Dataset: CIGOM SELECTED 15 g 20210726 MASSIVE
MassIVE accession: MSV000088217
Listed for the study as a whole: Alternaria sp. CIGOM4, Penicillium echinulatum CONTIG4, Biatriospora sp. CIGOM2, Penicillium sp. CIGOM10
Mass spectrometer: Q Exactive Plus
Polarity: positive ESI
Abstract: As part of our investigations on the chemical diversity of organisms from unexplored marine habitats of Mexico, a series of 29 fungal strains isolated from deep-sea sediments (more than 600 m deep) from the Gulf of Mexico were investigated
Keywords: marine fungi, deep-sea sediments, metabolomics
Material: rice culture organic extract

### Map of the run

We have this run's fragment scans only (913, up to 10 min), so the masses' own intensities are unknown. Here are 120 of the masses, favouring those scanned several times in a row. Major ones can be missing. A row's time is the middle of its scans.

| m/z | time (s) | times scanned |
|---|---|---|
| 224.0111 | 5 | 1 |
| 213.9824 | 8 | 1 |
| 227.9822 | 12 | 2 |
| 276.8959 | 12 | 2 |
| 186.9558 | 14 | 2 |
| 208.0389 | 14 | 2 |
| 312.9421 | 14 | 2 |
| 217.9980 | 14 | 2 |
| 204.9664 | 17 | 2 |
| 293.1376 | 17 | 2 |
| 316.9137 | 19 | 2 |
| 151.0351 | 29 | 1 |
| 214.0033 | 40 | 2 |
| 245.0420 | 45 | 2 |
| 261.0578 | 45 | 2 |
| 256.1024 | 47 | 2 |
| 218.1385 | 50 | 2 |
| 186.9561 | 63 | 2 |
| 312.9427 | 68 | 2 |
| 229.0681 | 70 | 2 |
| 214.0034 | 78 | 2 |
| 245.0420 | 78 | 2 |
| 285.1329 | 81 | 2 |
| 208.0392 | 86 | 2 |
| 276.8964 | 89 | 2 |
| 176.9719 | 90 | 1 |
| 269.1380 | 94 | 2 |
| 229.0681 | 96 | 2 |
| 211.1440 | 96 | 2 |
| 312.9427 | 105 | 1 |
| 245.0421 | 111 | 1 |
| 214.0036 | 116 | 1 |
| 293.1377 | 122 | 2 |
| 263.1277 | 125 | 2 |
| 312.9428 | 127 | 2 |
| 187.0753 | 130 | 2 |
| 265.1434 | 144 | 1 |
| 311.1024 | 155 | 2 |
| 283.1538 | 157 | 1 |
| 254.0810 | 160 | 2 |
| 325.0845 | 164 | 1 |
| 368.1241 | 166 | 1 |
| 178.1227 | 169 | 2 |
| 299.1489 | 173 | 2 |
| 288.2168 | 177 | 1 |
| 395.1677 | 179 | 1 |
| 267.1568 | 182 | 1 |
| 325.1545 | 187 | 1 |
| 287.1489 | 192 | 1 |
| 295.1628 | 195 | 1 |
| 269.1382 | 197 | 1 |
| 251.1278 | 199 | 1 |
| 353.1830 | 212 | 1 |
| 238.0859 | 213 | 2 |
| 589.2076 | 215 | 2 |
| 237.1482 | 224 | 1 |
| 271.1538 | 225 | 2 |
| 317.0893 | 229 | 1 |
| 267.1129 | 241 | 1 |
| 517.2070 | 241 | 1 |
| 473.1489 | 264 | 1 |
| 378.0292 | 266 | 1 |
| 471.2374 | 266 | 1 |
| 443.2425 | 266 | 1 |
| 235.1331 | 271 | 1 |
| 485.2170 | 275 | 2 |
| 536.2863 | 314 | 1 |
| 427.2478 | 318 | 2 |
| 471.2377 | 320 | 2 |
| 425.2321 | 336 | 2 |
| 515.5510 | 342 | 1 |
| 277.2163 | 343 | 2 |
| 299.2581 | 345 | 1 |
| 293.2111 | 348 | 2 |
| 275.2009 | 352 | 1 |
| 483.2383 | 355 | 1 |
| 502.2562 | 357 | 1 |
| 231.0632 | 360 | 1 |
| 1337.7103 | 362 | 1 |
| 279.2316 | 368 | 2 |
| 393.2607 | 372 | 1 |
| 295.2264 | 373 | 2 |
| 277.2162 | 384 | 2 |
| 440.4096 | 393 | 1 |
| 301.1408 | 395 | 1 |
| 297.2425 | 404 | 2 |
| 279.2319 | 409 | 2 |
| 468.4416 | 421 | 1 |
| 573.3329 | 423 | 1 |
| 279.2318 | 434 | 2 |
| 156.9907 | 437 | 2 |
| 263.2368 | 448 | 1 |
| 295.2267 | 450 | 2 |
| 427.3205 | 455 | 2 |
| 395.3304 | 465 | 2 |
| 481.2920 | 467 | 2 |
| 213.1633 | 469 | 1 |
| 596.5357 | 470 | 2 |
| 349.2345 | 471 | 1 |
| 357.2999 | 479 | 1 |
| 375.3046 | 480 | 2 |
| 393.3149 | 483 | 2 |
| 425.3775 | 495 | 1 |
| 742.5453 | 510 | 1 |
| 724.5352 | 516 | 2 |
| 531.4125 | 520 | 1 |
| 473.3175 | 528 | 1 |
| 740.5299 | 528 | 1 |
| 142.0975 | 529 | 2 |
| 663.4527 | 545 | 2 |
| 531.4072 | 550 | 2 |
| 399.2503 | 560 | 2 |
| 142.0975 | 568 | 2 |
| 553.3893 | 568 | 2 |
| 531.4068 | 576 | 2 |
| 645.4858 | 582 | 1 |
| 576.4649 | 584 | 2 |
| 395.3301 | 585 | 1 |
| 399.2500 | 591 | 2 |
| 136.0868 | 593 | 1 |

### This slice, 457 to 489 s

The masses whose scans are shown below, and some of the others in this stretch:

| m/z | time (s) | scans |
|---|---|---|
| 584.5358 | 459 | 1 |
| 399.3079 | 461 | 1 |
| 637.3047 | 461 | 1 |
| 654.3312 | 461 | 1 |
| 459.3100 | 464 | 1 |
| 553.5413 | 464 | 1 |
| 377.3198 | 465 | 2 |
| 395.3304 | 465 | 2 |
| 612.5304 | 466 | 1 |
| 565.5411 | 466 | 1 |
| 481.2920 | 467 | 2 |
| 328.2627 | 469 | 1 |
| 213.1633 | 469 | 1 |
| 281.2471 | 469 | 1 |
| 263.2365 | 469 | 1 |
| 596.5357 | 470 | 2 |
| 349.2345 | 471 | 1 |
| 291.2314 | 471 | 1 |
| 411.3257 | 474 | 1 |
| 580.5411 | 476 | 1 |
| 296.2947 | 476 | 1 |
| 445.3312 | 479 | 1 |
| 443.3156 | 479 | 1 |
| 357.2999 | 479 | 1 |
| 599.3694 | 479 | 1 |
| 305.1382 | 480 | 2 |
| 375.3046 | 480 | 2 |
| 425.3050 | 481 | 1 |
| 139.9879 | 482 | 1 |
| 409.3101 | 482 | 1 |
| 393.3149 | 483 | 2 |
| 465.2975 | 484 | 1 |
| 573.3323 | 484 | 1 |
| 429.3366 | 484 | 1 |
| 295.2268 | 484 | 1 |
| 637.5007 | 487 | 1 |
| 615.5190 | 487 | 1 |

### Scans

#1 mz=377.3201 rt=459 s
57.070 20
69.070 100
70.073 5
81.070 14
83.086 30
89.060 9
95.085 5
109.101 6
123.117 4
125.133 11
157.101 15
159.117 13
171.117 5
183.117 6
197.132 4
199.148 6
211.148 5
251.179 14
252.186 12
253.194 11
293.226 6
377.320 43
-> Ion formula C28H41+; adduct and structure open. Class: Steroids and steroid derivatives.
Peak formulas, by exact mass: 57.070 C4H9+; 69.070 C5H9+; 81.070 C6H9+; 83.086 C6H11+; 95.085 C7H11+; 109.101 C8H13+; 123.117 C9H15+; 125.133 C9H17+; 157.101 C12H13+; 159.117 C12H15+; 171.117 C13H15+; 183.117 C14H15+ loss of C14H26; 197.132 C15H17+ loss of C13H24; 199.148 C15H19+ loss of C13H22; 211.148 C16H19+ loss of C12H22; 251.179 C19H23+ loss of C9H18; 253.194 C19H25+ loss of C9H16; 293.226 C22H29+ loss of C6H12; 377.320 C28H41+ precursor

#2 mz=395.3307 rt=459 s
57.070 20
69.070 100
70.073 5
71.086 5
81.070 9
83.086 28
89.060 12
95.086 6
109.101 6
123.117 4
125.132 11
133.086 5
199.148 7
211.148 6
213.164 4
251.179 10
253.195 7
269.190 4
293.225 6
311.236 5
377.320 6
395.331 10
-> Ion formula C28H43O+; adduct and structure open. Another ion of the same compound would help confirm this.
Peak formulas, by exact mass: 57.070 C4H9+; 69.070 C5H9+; 71.086 C5H11+; 81.070 C6H9+; 83.086 C6H11+; 95.086 C7H11+; 109.101 C8H13+; 125.132 C9H17+; 199.148 C15H19+ loss of C13H24O; 211.148 C16H19+ loss of C12H24O; 213.164 C16H21+ loss of C12H22O; 251.179 C19H23+ loss of C9H20O; 253.195 C19H25+ loss of C9H18O; 269.190 C19H25O+ loss of C9H18; 293.225 C22H29+ loss of C6H14O; 311.236 C22H31O+ loss of C6H12; 377.320 C28H41+ loss of H2O; 395.331 C28H43O+ precursor

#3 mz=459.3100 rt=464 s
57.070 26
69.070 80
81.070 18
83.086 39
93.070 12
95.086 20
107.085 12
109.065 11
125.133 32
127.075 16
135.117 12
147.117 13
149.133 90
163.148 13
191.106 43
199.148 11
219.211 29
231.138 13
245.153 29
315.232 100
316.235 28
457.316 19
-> [M+H]+ of C28H42O5; a weak lead is Chaxine B, CC(C)C(C)C=CC(C)C1CCC2C(=CC(=O)OC3(C)CCC(O)CC3=O)C(=O)CCC21C or something close to it. Class: Prenol lipids.
Structure candidates for C28H42O5 [M+H]+, most likely first: Chaxine B, CC(C)C(C)C=CC(C)C1CCC2C(=CC(=O)OC3(C)CCC(O)CC3=O)C(=O)CCC21C: 0.41; CC(C)C(C)C=CC(C)C1CCC2C(=CC(=O)OC3CCC(C)(O)C(=O)C3)C(=O)CCC21C: 0.16; something else: 0.43
Peak formulas, by exact mass: 57.070 C4H9+; 69.070 C5H9+; 81.070 C6H9+; 83.086 C6H11+; 93.070 C7H9+; 95.086 C7H11+; 107.085 C8H11+; 109.065 C7H9O+; 125.133 C9H17+; 127.075 C7H11O2+; 135.117 C10H15+; 147.117 C11H15+; 149.133 C11H17+; 163.148 C12H19+; 191.106 C12H15O2+; 199.148 C15H19+; 219.211 C16H27+; 231.138 C15H19O2+; 245.153 C16H21O2+; 315.232 C21H31O2+ loss of C7H12O3

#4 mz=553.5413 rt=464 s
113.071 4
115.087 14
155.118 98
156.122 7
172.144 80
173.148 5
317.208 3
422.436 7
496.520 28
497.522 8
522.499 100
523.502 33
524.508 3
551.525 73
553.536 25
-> Formula candidates: C33H69N4O2+ 0.27. Precursor loses CH5N to 522.499. Low-mass fragments fit 172.144 C8H18N3O+, 155.118 C8H15N2O+, 115.087 C5H11N2O+.

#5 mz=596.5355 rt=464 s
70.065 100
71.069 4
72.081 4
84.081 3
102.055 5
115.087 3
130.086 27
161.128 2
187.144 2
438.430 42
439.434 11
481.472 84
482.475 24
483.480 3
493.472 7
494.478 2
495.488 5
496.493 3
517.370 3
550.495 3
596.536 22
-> Best ion formula, uncertain: C35H70N3O4+.
Peak formulas, by exact mass: 70.065 C4H8N+; 72.081 C4H10N+; 102.055 C4H8NO2+; 130.086 C6H12NO2+; 438.430 C28H56NO2+ loss of C7H14N2O2; 481.472 C30H61N2O2+ loss of C5H9NO2; 493.472 C31H61N2O2+ loss of C4H9NO2; 495.488 C31H63N2O2+ loss of C4H7NO2; 596.536 C35H70N3O4+ precursor

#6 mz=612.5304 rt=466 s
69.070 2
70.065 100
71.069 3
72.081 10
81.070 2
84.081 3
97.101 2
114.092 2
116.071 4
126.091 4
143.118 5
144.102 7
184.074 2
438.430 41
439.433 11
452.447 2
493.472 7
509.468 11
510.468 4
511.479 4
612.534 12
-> Ion C35H70N3O5+, likely [M+NH4]+ of C35H66N2O5; structure open. Class: Carboxylic acids and derivatives.
Peak formulas, by exact mass: 70.065 C4H8N+; 72.081 C4H10N+; 116.071 C5H10NO2+; 143.118 C7H15N2O+; 144.102 C7H14NO2+; 438.430 C28H56NO2+ loss of C7H14N2O3; 493.472 C31H61N2O2+ loss of C4H9NO3; 509.468 C31H61N2O3+ loss of C4H9NO2; 612.534 C35H70N3O5+ precursor

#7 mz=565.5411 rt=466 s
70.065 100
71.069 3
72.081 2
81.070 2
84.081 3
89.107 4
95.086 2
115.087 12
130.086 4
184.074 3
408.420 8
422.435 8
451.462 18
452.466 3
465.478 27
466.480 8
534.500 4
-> Formula candidates: C34H69N4O2+ 0.21. Low-mass fragments fit 115.087 C5H11N2O+, 70.065 C4H8N+. Often a marker: 70.065 (proline immonium); isomers are possible.

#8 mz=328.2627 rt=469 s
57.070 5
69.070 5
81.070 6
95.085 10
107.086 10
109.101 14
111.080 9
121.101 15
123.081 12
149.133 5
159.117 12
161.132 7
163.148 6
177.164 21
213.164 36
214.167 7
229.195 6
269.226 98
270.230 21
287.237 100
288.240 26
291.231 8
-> Formula candidates: C22H34NO+ 0.53. Assuming C22H34NO+: assigned ions: 287.237 C20H31O+, 269.226 C20H29+, 229.195 C17H25+, 213.164 C16H21+, 177.164 C13H21+, 163.148 C12H19+, 161.132 C12H17+, 159.117 C12H15+, 149.133 C11H17+, 123.081 C8H11O+, 121.101 C9H13+, 111.080 C7H11O+, 109.101 C8H13+, 107.086 C8H11+, 95.085 C7H11+, 81.070 C6H9+, 69.070 C5H9+, 57.070 C4H9+.

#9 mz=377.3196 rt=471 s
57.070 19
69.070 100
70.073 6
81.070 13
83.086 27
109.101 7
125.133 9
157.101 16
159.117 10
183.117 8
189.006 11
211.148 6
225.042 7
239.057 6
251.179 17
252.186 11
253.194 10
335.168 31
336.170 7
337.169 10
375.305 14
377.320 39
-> Ion C28H41+, likely [M+H-2H2O]+ of C28H44O2; structure open. Class: Steroids and steroid derivatives.
Structure candidates for C28H44O2 [M+H-2H2O]+, most likely first: 5,6-Epoxyergosterol, CC(C)C(C)C=CC(C)C1CCC2C3=CC4OC45CC(O)CCC5(C)C3CCC21C: 0.10; CC(C)C(C)C=CC(C)C1CCC2C3=CCC4(O)CC(O)CCC4(C)C3=CCC21C (in silico): 0.04; CC(C)C(C)C=CC(C)C1CCC2C3=CC(O)C4=CC(O)CCC4(C)C3CCC21C (in silico): 0.04; something else: 0.82
Peak formulas, by exact mass: 57.070 C4H9+; 69.070 C5H9+; 81.070 C6H9+; 83.086 C6H11+; 109.101 C8H13+; 125.133 C9H17+; 157.101 C12H13+; 159.117 C12H15+; 183.117 C14H15+ loss of C14H26; 211.148 C16H19+ loss of C12H22; 251.179 C19H23+ loss of C9H18; 253.194 C19H25+ loss of C9H16; 377.320 C28H41+ precursor

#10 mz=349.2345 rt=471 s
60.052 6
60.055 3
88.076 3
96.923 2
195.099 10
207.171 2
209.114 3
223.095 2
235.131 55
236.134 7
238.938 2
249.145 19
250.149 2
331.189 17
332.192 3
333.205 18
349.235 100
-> Ion formula C19H34NaO4+; adduct and structure open. Another ion of the same compound would help confirm this.

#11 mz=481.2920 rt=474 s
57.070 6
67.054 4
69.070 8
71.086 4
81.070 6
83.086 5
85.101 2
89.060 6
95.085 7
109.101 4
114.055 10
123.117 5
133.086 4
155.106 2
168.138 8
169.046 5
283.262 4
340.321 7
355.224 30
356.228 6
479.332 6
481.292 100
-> Elutes with scan 3, and together they fit one molecule, C28H42O5, as [M+H]+ there and [M+Na]+ here. So this ion is probably C28H42NaO5+.
Structure candidates for C28H42O5 [M+Na]+, most likely first: Chaxine B, CC(C)C(C)C=CC(C)C1CCC2C(=CC(=O)OC3(C)CCC(O)CC3=O)C(=O)CCC21C: 0.29; CC(C)C(C)C=CC(C)C1CCC2C(=CC(=O)OC3CCC(C)(O)C(=O)C3)C(=O)CCC21C: 0.04; something else: 0.67
Peak formulas, by exact mass: 57.070 C4H9+; 67.054 C5H7+; 69.070 C5H9+; 71.086 C5H11+; 81.070 C6H9+; 83.086 C6H11+; 85.101 C6H13+; 95.085 C7H11+; 109.101 C8H13+; 123.117 C9H15+; 155.106 C9H15O2+; 169.046 C6H10NaO4+; 355.224 C21H32NaO3+ loss of C7H10O2; 481.292 C28H42NaO5+ precursor

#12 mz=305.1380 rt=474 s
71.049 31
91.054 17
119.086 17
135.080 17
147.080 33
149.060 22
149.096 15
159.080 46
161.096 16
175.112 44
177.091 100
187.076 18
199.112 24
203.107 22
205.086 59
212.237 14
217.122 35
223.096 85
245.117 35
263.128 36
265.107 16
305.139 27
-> Best ion formula, uncertain: C17H21O5+.
Peak formulas, by exact mass: 71.049 C4H7O+; 91.054 C7H7+; 119.086 C9H11+ loss of C8H10O5; 135.080 C9H11O+ loss of C8H10O4; 147.080 C10H11O+ loss of C7H10O4; 149.060 C9H9O2+ loss of C8H12O3; 149.096 C10H13O+ loss of C7H8O4; 159.080 C11H11O+ loss of C6H10O4; 161.096 C11H13O+ loss of C6H8O4; 175.112 C12H15O+ loss of C5H6O4; 177.091 C11H13O2+ loss of C6H8O3; 187.076 C12H11O2+ loss of C5H10O3; 199.112 C14H15O+ loss of C3H6O4; 203.107 C13H15O2+ loss of C4H6O3; 205.086 C12H13O3+ loss of C5H8O2; 217.122 C14H17O2+ loss of C3H4O3; 223.096 C12H15O4+ loss of C5H6O; 245.117 C15H17O3+ loss of C2H4O2; 263.128 C15H19O4+ loss of C2H2O; 265.107 C14H17O5+ loss of C3H4; 305.139 C17H21O5+ precursor

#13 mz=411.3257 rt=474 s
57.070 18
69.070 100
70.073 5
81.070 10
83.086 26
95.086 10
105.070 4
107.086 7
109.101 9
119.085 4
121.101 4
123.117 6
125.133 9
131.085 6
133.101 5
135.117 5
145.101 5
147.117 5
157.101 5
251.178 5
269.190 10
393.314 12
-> Ion formula C28H43O2+; adduct and structure open. Class: Steroids and steroid derivatives.
Peak formulas, by exact mass: 57.070 C4H9+; 69.070 C5H9+; 81.070 C6H9+; 83.086 C6H11+; 95.086 C7H11+; 105.070 C8H9+; 107.086 C8H11+; 109.101 C8H13+; 119.085 C9H11+; 121.101 C9H13+; 123.117 C9H15+; 125.133 C9H17+; 131.085 C10H11+; 133.101 C10H13+; 135.117 C10H15+; 145.101 C11H13+; 147.117 C11H15+; 157.101 C12H13+; 269.190 C19H25O+ loss of C9H18O; 393.314 C28H41O+ loss of H2O

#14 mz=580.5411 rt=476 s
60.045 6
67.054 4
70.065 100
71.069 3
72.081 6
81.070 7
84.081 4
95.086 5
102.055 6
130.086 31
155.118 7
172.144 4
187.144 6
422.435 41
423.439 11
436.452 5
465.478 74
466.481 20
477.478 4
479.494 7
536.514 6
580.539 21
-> Formula candidates: C35H70N3O3+ 0.13. Low-mass fragments fit 155.118 C8H15N2O+, 130.086 C6H12NO2+, 102.055 C4H8NO2+, 95.086 C7H11+, 81.070 C6H9+, 72.081 C4H10N+, 70.065 C4H8N+, 60.045 C2H6NO+. Often a marker: 70.065 (proline immonium); isomers are possible.

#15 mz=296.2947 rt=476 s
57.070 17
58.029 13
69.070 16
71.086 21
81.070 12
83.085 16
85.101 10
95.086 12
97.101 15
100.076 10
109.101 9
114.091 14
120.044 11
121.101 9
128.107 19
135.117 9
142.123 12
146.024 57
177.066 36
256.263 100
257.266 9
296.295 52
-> Best ion formula, uncertain: C19H38NO+.
Peak formulas, by exact mass: 57.070 C4H9+; 58.029 C2H4NO+; 69.070 C5H9+; 71.086 C5H11+; 81.070 C6H9+; 83.085 C6H11+; 85.101 C6H13+; 95.086 C7H11+; 97.101 C7H13+ loss of C12H25NO; 100.076 C5H10NO+ loss of C14H28; 109.101 C8H13+ loss of C11H25NO; 114.091 C6H12NO+ loss of C13H26; 121.101 C9H13+; 128.107 C7H14NO+ loss of C12H24; 135.117 C10H15+; 142.123 C8H16NO+ loss of C11H22; 256.263 C16H34NO+ loss of C3H4; 296.295 C19H38NO+ precursor

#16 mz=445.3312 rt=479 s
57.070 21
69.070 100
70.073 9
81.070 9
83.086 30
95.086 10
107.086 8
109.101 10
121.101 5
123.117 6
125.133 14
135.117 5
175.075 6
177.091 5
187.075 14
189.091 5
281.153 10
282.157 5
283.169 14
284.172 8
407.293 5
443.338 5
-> Ion C28H45O4+, likely [M+H]+ of C28H44O4; structure open.
Structure candidates for C28H44O4 [M+H]+, most likely first: 3beta,5alpha,9alpha-trihydroxyergosta-7,22-dien-6-one, CC(C)C(C)C=CC(C)C1CCC2C3=CC(=O)C4(O)CC(O)CCC4(C)C3(O)CCC21C: 0.09; CC(C)C(C)C=CC(C)C1CCC2C3=CC(=O)C4CCC(O)C(O)(O)C4(C)C3CCC21C: 0.08; CC(C)C(C)C=CC(C)C1CCC2C3=CC(=O)C4(O)C(O)C(O)CCC4(C)C3CCC21C: 0.07; CC(C)C(C)C=CC(C)C1CCC2C1(C)CCC1C23OOC2(C=C3O)CC(O)CCC12C: 0.05; something else: 0.71
Peak formulas, by exact mass: 57.070 C4H9+; 69.070 C5H9+; 81.070 C6H9+; 83.086 C6H11+; 95.086 C7H11+; 107.086 C8H11+; 109.101 C8H13+; 121.101 C9H13+; 123.117 C9H15+; 125.133 C9H17+; 135.117 C10H15+; 175.075 C11H11O2+; 177.091 C11H13O2+; 187.075 C12H11O2+; 189.091 C12H13O2+

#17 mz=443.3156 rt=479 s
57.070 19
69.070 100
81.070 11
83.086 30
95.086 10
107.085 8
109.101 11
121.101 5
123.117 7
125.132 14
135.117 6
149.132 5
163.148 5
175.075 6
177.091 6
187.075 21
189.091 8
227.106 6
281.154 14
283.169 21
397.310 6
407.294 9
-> Ion formula C28H43O4+; adduct and structure open.
Peak formulas, by exact mass: 57.070 C4H9+; 69.070 C5H9+; 81.070 C6H9+; 83.086 C6H11+; 95.086 C7H11+; 107.085 C8H11+; 109.101 C8H13+; 121.101 C9H13+; 123.117 C9H15+; 125.132 C9H17+; 135.117 C10H15+; 149.132 C11H17+; 163.148 C12H19+; 175.075 C11H11O2+; 177.091 C11H13O2+; 187.075 C12H11O2+; 189.091 C12H13O2+; 227.106 C15H15O2+; 283.169 C19H23O2+ loss of C9H20O2; 397.310 C27H41O2+ loss of CH2O2; 407.294 C28H39O2+ loss of 2 H2O

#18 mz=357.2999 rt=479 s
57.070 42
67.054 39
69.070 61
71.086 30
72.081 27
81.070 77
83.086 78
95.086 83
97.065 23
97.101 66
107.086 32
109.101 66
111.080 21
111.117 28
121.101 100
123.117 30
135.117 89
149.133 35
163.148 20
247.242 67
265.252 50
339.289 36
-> Tentatively the lipid MG 18:1 (C21H40O4, [M+H]+).
Peak formulas, by exact mass: 57.070 C4H9+; 67.054 C5H7+; 69.070 C5H9+; 71.086 C5H11+; 81.070 C6H9+; 83.086 C6H11+; 95.086 C7H11+; 97.065 C6H9O+; 97.101 C7H13+; 107.086 C8H11+; 109.101 C8H13+; 111.080 C7H11O+; 111.117 C8H15+; 121.101 C9H13+; 123.117 C9H15+; 135.117 C10H15+; 149.133 C11H17+; 163.148 C12H19+; 247.242 C18H31+; 265.252 C18H33O+ loss of C3H8O3; 339.289 C21H39O3+ loss of H2O

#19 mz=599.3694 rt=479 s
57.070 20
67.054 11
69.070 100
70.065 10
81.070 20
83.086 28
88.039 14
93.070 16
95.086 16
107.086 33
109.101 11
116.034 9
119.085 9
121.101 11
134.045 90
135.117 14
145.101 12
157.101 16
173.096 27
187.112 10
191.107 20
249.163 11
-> Formula candidates: C34H51N2O7+ 0.26. Low-mass fragments fit 157.101 C12H13+, 145.101 C11H13+, 135.117 C10H15+, 121.101 C9H13+, 119.085 C9H11+, 116.034 C4H6NO3+, 109.101 C8H13+, 107.086 C8H11+, 95.086 C7H11+, 93.070 C7H9+, 88.039 C3H6NO2+, 83.086 C6H11+, 81.070 C6H9+, 70.065 C4H8N+, 69.070 C5H9+, 67.054 C5H7+, 57.070 C4H9+.

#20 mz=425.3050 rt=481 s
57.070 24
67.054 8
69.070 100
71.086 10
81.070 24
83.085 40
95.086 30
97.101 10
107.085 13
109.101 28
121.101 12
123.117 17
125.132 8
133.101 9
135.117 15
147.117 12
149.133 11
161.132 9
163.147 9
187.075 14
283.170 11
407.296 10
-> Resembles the [M+H]+ spectrum of Ergosterol peroxide (CC(C)C(C)C=CC(C)C1CCC2C1(C)CCC1C23C=CC2(CC(O)CCC12C)OO3, m/z 429.3363); the precursor differs by -H4. So [M+H]+ of C28H40O3. The link is tentative.
Peak formulas, by exact mass: 57.070 C4H9+; 67.054 C5H7+; 69.070 C5H9+; 81.070 C6H9+; 83.085 C6H11+; 95.086 C7H11+; 97.101 C7H13+; 107.085 C8H11+; 109.101 C8H13+; 121.101 C9H13+; 123.117 C9H15+; 133.101 C10H13+; 135.117 C10H15+; 147.117 C11H15+; 149.133 C11H17+; 161.132 C12H17+; 163.147 C12H19+; 187.075 C12H11O2+

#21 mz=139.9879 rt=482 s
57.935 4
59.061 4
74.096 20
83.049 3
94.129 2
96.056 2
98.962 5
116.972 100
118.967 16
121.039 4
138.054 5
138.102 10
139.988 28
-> Reads as inorganic or metal-containing ion.

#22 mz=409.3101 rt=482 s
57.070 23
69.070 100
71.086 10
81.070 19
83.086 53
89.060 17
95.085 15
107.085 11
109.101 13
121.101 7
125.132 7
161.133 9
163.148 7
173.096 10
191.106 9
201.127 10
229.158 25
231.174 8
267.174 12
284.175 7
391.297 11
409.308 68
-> Ion formula C28H41O2+; adduct and structure open. Class: Steroids and steroid derivatives.
Peak formulas, by exact mass: 57.070 C4H9+; 69.070 C5H9+; 71.086 C5H11+; 81.070 C6H9+; 83.086 C6H11+; 95.085 C7H11+; 107.085 C8H11+; 109.101 C8H13+; 121.101 C9H13+; 125.132 C9H17+; 161.133 C12H17+; 163.148 C12H19+; 173.096 C12H13O+; 191.106 C12H15O2+; 201.127 C14H17O+; 229.158 C16H21O+ loss of C12H20O; 231.174 C16H23O+ loss of C12H18O; 267.174 C19H23O+ loss of C9H18O; 409.308 C28H41O2+ precursor

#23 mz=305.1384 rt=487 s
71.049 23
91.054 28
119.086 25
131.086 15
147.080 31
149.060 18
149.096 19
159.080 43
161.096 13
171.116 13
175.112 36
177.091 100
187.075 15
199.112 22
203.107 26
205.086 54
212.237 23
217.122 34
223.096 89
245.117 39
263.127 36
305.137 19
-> Best ion formula, uncertain: C17H21O5+.
Peak formulas, by exact mass: 71.049 C4H7O+; 91.054 C7H7+; 119.086 C9H11+ loss of C8H10O5; 131.086 C10H11+ loss of C7H10O5; 147.080 C10H11O+ loss of C7H10O4; 149.060 C9H9O2+ loss of C8H12O3; 149.096 C10H13O+ loss of C7H8O4; 159.080 C11H11O+ loss of C6H10O4; 161.096 C11H13O+ loss of C6H8O4; 171.116 C13H15+ loss of C4H6O5; 175.112 C12H15O+ loss of C5H6O4; 177.091 C11H13O2+ loss of C6H8O3; 187.075 C12H11O2+ loss of C5H10O3; 199.112 C14H15O+ loss of C3H6O4; 203.107 C13H15O2+ loss of C4H6O3; 205.086 C12H13O3+ loss of C5H8O2; 217.122 C14H17O2+ loss of C3H4O3; 223.096 C12H15O4+ loss of C5H6O; 245.117 C15H17O3+ loss of C2H4O2; 263.127 C15H19O4+ loss of C2H2O; 305.137 C17H21O5+ precursor

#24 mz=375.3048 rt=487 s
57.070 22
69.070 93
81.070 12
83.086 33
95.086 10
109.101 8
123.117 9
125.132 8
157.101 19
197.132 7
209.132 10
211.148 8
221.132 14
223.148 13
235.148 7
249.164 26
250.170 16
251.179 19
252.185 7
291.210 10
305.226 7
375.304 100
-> Ion formula C28H39+; adduct and structure open.
Peak formulas, by exact mass: 57.070 C4H9+; 69.070 C5H9+; 81.070 C6H9+; 83.086 C6H11+; 95.086 C7H11+; 109.101 C8H13+; 123.117 C9H15+; 125.132 C9H17+; 157.101 C12H13+; 197.132 C15H17+ loss of C13H22; 209.132 C16H17+ loss of C12H22; 211.148 C16H19+ loss of C12H20; 221.132 C17H17+ loss of C11H22; 223.148 C17H19+ loss of C11H20; 235.148 C18H19+ loss of C10H20; 249.164 C19H21+ loss of C9H18; 251.179 C19H23+ loss of C9H16; 291.210 C22H27+ loss of C6H12; 305.226 C23H29+ loss of C5H10; 375.304 C28H39+ precursor

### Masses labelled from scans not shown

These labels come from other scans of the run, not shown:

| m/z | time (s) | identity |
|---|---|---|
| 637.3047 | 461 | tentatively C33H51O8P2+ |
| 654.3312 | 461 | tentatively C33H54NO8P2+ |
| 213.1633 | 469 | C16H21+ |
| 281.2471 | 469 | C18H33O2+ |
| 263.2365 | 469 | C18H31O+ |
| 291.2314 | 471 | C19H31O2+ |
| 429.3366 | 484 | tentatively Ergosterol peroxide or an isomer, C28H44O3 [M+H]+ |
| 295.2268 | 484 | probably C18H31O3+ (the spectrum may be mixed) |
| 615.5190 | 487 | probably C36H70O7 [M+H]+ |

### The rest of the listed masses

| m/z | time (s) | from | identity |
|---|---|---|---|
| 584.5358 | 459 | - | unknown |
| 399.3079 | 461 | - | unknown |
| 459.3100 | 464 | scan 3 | tentatively Chaxine B or an isomer, C28H42O5 [M+H]+ |
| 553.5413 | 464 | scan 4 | unknown |
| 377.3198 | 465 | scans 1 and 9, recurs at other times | probably C28H44O2 [M+H-2H2O]+ (perhaps background, or a peak's tail) |
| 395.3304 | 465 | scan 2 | probably C28H43O+ |
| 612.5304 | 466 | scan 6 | probably C35H66N2O5 [M+NH4]+ |
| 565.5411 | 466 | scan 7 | unknown |
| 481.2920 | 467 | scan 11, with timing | probably [M+Na]+ of the molecule that gives 459.3100 (tentatively Chaxine B or an isomer) |
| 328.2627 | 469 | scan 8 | unknown |
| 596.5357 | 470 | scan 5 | tentatively C35H70N3O4+ |
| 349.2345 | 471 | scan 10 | probably C19H34NaO4+ |
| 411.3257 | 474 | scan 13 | C28H43O2+ |
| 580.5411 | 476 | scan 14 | unknown |
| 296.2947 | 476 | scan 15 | tentatively C19H38NO+ |
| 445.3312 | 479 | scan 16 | probably C28H44O4 [M+H]+ |
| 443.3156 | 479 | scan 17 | C28H43O4+ |
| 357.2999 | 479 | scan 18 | tentatively MG 18:1, C21H40O4 [M+H]+ |
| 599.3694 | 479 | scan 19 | unknown |
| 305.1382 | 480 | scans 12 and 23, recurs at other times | tentatively C17H21O5+ (perhaps background, or a peak's tail) |
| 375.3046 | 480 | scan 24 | C28H39+ |
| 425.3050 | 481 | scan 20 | probably C28H40O3 [M+H]+ |
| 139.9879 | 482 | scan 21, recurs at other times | probably an inorganic or metal-containing ion (perhaps background, or a peak's tail) |
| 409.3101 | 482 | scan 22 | C28H41O2+ |
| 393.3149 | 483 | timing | probably [M+H-2H2O]+ of the molecule that gives 429.3366 (tentatively Ergosterol peroxide or an isomer) |
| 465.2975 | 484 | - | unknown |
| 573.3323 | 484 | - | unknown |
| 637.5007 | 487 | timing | probably [M+Na]+ of the molecule that gives 615.5190 (C36H70O7) |

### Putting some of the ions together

- At 464 s, 2 masses probably come from one molecule, tentatively Chaxine B or an isomer (C28H42O5): 459.3100 [M+H]+ and 481.2920 [M+Na]+.
- At 484 s, 2 masses probably come from one molecule, tentatively Ergosterol peroxide or an isomer (C28H44O3): 429.3366 [M+H]+ and 393.3149 [M+H-2H2O]+.
- At 487 s, 2 masses probably come from one molecule, C36H70O7: 615.5190 [M+H]+ and 637.5007 [M+Na]+.